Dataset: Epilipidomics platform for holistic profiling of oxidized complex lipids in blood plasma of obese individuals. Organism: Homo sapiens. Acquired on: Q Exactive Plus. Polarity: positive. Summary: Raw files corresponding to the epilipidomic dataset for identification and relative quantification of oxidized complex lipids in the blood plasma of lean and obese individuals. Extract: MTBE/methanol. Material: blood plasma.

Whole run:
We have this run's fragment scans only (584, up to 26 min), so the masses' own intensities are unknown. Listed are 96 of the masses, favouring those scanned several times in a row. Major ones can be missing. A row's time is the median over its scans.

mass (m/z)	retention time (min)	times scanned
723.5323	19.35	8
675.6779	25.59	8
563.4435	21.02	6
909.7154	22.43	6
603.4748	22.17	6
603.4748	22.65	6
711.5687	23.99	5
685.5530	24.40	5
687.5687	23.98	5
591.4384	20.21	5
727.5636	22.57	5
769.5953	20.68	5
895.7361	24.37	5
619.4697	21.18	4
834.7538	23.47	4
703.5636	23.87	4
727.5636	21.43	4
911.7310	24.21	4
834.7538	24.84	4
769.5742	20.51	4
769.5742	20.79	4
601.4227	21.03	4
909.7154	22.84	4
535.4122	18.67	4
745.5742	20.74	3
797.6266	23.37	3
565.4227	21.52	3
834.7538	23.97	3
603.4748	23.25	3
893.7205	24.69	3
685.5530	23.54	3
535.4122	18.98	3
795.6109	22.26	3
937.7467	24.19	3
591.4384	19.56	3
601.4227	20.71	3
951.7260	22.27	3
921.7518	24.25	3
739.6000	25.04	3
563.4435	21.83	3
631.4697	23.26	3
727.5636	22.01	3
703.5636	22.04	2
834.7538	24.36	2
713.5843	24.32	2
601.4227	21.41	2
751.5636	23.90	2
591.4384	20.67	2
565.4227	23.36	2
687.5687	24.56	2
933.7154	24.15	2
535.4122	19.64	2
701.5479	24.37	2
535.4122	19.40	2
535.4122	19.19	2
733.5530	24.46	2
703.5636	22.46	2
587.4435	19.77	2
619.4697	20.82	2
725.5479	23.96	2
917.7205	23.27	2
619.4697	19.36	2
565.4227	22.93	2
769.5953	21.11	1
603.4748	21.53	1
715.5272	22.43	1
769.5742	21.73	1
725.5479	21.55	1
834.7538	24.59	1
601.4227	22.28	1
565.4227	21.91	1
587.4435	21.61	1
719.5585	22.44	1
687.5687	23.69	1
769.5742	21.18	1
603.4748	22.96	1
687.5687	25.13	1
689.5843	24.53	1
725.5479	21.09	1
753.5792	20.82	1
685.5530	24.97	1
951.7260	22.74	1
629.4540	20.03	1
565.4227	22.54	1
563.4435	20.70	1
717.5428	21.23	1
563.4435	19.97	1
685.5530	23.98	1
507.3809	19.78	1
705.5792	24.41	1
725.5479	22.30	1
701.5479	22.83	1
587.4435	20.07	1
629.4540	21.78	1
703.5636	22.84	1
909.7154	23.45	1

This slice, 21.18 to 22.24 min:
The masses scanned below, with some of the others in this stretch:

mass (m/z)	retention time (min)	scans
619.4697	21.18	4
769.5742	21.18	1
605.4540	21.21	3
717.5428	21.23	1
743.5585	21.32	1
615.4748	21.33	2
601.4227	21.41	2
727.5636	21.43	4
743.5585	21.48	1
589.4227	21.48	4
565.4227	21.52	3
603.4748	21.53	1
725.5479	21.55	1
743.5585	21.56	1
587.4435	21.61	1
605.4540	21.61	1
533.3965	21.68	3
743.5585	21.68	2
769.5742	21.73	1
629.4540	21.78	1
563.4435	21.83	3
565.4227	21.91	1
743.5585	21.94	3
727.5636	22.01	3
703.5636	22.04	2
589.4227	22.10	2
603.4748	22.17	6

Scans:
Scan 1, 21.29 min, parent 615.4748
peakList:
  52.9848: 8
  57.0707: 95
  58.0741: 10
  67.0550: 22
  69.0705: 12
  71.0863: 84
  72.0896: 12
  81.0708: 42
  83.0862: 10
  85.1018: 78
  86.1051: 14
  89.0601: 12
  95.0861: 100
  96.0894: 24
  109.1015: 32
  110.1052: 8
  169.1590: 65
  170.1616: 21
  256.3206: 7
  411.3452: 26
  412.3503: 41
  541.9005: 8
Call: Low-mass fragments fit 169.1590 C11H21O+, 109.1015 C8H13+, 95.0861 C7H11+, 89.0601 C4H9O2+, 85.1018 C6H13+, 83.0862 C6H11+, 71.0863 C5H11+, 69.0705 C5H9+.

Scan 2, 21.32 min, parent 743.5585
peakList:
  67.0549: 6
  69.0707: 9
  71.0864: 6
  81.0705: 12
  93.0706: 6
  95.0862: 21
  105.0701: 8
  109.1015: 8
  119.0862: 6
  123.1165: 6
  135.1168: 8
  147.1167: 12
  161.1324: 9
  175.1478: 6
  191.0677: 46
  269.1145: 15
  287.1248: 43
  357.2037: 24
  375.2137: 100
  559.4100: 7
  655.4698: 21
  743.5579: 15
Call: Tentative composition C47H76NaO5+.

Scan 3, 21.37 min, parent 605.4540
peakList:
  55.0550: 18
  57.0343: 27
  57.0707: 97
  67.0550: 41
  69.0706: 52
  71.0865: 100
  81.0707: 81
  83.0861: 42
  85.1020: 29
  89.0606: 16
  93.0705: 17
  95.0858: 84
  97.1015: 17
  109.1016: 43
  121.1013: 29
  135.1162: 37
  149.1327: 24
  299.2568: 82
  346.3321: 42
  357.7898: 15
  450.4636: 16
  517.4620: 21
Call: Low-mass fragments fit 149.1327 C11H17+, 121.1013 C9H13+, 109.1016 C8H13+, 97.1015 C7H13+, 95.0858 C7H11+, 93.0705 C7H9+, 85.1020 C6H13+, 83.0861 C6H11+, 81.0707 C6H9+, 69.0706 C5H9+.

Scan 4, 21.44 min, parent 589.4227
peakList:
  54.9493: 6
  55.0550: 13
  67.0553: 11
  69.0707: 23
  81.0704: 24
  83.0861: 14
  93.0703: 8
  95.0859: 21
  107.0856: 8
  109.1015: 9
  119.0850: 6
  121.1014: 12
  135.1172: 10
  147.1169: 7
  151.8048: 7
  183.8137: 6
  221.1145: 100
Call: Tentative composition C32H62O7P+. This scan alone may not settle the call.
Annotated peaks:
- m/z 147.1169 C11H15+
- m/z 135.1172 C10H15+
- m/z 121.1014 C9H13+
- m/z 109.1015 C8H13+
- m/z 107.0856 C8H11+
- m/z 95.0859 C7H11+
- m/z 93.0703 C7H9+
- m/z 83.0861 C6H11+
- m/z 81.0704 C6H9+
- m/z 69.0707 C5H9+
- m/z 67.0553 C5H7+
- m/z 55.0550 C4H7+

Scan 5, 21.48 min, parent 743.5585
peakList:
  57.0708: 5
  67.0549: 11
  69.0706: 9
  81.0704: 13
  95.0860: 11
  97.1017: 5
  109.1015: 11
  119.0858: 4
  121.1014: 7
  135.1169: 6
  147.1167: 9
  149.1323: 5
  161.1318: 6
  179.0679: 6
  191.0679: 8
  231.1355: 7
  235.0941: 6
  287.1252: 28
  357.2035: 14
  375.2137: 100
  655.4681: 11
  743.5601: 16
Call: Tentative composition C47H76NaO5+.

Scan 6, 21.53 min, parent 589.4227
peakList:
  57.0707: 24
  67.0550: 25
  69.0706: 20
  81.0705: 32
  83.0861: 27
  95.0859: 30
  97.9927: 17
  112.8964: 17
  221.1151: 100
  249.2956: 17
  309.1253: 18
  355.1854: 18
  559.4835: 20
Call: Low-mass fragments fit 95.0859 C7H11+, 83.0861 C6H11+, 81.0705 C6H9+, 69.0706 C5H9+.

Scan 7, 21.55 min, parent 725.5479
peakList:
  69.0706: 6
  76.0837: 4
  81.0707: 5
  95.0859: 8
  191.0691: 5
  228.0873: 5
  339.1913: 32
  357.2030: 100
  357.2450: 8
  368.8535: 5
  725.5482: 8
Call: Low-mass fragments fit 95.0859 C7H11+, 69.0706 C5H9+.

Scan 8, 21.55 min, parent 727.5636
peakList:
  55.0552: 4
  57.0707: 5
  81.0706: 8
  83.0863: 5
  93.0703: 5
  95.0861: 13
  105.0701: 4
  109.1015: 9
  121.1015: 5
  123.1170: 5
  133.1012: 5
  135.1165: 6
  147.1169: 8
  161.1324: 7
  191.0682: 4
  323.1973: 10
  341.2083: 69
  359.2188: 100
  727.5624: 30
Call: Tentative composition C47H76NaO4+.

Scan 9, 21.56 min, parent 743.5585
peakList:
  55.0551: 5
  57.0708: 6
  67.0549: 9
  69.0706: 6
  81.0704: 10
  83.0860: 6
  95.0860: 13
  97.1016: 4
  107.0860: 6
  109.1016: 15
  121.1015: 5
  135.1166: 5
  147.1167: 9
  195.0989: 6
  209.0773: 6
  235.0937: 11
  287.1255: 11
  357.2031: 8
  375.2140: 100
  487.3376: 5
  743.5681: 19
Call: Low-mass fragments fit 109.1016 C8H13+, 107.0860 C8H11+, 95.0860 C7H11+, 83.0860 C6H11+, 81.0704 C6H9+, 69.0706 C5H9+, 67.0549 C5H7+.

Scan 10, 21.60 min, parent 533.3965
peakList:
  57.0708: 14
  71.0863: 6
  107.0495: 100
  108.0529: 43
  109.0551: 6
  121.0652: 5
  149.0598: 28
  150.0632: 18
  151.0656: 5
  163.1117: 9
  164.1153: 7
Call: Low-mass fragments fit 107.0495 C7H7O+, 71.0863 C5H11+.

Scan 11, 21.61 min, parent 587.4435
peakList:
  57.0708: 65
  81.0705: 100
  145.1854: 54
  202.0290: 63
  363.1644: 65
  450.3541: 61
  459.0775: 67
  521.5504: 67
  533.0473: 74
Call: Tentative composition C33H64O6P+. This scan alone may not settle the call. Some main peaks are unassigned, so the spectrum may be mixed.

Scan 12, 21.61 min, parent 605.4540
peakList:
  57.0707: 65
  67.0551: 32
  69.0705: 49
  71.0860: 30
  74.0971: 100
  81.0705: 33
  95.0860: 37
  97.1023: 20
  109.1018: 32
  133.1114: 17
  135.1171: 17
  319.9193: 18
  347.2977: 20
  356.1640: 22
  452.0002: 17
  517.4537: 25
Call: Low-mass fragments fit 135.1171 C10H15+, 109.1018 C8H13+, 95.0860 C7H11+, 81.0705 C6H9+, 74.0971 C4H12N+, 71.0860 C5H11+, 69.0705 C5H9+.

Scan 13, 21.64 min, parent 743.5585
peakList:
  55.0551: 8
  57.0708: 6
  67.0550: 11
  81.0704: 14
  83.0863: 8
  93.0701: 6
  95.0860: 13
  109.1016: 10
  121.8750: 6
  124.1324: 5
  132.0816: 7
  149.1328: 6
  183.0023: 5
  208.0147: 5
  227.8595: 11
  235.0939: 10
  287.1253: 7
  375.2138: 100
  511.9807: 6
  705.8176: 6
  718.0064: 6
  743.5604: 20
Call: Low-mass fragments fit 149.1328 C11H17+, 132.0816 C9H10N+, 109.1016 C8H13+, 95.0860 C7H11+, 93.0701 C7H9+, 83.0863 C6H11+, 81.0704 C6H9+.

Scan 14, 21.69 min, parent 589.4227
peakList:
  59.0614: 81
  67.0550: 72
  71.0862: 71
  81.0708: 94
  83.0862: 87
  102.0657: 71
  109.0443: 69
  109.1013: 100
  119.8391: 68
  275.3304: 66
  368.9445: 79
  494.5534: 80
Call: Tentatively the lipid PA 29:0 (C32H63O8P, [M+H-H2O]+).

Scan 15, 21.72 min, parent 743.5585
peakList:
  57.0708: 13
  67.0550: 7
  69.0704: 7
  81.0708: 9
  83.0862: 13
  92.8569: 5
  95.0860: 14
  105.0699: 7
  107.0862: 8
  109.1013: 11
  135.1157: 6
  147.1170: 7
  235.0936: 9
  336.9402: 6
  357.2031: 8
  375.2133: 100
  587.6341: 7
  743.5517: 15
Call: Low-mass fragments fit 147.1170 C11H15+, 109.1013 C8H13+, 107.0862 C8H11+, 105.0699 C8H9+, 95.0860 C7H11+, 83.0862 C6H11+, 69.0704 C5H9+, 67.0550 C5H7+.

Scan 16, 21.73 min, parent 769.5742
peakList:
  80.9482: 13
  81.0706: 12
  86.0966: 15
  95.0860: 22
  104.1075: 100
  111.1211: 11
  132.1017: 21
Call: Low-mass fragments fit 104.1075 C5H14NO+, 95.0860 C7H11+, 86.0966 C5H12N+, 81.0706 C6H9+. Commonly read as 104.1075 (choline), though other structures fit.

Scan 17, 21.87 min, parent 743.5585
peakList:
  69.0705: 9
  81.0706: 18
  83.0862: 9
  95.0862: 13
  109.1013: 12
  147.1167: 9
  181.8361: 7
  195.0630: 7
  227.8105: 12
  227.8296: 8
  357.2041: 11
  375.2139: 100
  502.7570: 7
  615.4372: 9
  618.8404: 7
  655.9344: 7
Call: Low-mass fragments fit 109.1013 C8H13+, 95.0862 C7H11+, 83.0862 C6H11+, 81.0706 C6H9+, 69.0705 C5H9+.

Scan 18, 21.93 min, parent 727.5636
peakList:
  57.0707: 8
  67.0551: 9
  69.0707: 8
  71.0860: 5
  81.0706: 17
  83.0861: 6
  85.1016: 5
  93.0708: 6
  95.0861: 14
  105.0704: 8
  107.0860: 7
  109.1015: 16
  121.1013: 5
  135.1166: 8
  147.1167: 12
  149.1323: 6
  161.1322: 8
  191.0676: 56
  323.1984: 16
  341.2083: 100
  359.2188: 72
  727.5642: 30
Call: Tentative composition C47H76NaO4+.

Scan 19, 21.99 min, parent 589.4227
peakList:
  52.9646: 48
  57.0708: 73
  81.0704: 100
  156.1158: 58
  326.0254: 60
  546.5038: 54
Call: Tentatively the lipid PA 29:0 (C32H63O8P, [M+H-H2O]+). This scan alone may not settle the call.
Annotated peaks:
- m/z 81.0704 C6H9+
- m/z 57.0708 C4H9+

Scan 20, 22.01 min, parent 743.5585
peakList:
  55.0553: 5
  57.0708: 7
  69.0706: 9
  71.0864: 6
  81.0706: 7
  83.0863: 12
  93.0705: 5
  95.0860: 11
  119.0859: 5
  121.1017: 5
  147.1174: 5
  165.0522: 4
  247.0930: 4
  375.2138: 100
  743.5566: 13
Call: Low-mass fragments fit 95.0860 C7H11+, 83.0863 C6H11+, 81.0706 C6H9+, 69.0706 C5H9+.

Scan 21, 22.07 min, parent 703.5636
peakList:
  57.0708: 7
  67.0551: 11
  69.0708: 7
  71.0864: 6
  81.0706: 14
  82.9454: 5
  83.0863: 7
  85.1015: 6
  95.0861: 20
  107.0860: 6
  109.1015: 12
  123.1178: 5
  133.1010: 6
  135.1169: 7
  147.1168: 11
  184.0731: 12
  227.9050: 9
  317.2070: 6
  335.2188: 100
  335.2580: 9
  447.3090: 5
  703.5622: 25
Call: Tentative composition C45H76NaO4+.

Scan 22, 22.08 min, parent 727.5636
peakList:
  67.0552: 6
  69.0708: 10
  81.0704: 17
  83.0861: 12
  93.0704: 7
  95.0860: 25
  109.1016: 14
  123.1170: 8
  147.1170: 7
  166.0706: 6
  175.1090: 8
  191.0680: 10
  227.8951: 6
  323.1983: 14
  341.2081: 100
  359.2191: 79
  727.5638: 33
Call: Tentative composition C47H76NaO4+.

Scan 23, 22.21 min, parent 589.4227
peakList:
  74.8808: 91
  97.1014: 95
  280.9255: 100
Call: Tentative composition C32H62O7P+. This scan alone may not settle the call.

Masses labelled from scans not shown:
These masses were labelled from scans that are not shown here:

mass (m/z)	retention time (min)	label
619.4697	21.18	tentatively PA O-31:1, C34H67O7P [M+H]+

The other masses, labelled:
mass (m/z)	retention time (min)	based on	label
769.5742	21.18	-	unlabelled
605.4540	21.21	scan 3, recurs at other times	unlabelled (perhaps background, or a peak's tail)
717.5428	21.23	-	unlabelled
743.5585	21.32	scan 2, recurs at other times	tentatively C47H76NaO5+ (perhaps background, or a peak's tail)
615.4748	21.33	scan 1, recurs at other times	unlabelled (perhaps background, or a peak's tail)
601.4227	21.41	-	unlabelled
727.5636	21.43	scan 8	tentatively C47H76NaO4+
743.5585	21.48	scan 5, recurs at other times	tentatively C47H76NaO5+ (perhaps background, or a peak's tail)
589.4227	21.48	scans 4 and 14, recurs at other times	tentatively PA 29:0, C32H63O8P [M+H-H2O]+ (perhaps background, or a peak's tail)
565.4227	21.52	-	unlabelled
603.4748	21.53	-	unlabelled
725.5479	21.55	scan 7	unlabelled
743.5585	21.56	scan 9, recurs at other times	unlabelled (perhaps background, or a peak's tail)
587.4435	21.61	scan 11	tentatively C33H64O6P+ (the spectrum may be mixed)
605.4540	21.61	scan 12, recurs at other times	unlabelled (perhaps background, or a peak's tail)
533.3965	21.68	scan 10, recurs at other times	unlabelled (perhaps background, or a peak's tail)
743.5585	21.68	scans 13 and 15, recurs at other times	unlabelled (perhaps background, or a peak's tail)
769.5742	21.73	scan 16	unlabelled
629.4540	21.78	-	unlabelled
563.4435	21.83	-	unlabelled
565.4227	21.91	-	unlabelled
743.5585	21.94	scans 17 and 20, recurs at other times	unlabelled (perhaps background, or a peak's tail)
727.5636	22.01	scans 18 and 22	tentatively C47H76NaO4+
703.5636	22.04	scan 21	tentatively C45H76NaO4+
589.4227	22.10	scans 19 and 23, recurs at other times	tentatively PA 29:0, C32H63O8P [M+H-H2O]+ (perhaps background, or a peak's tail)
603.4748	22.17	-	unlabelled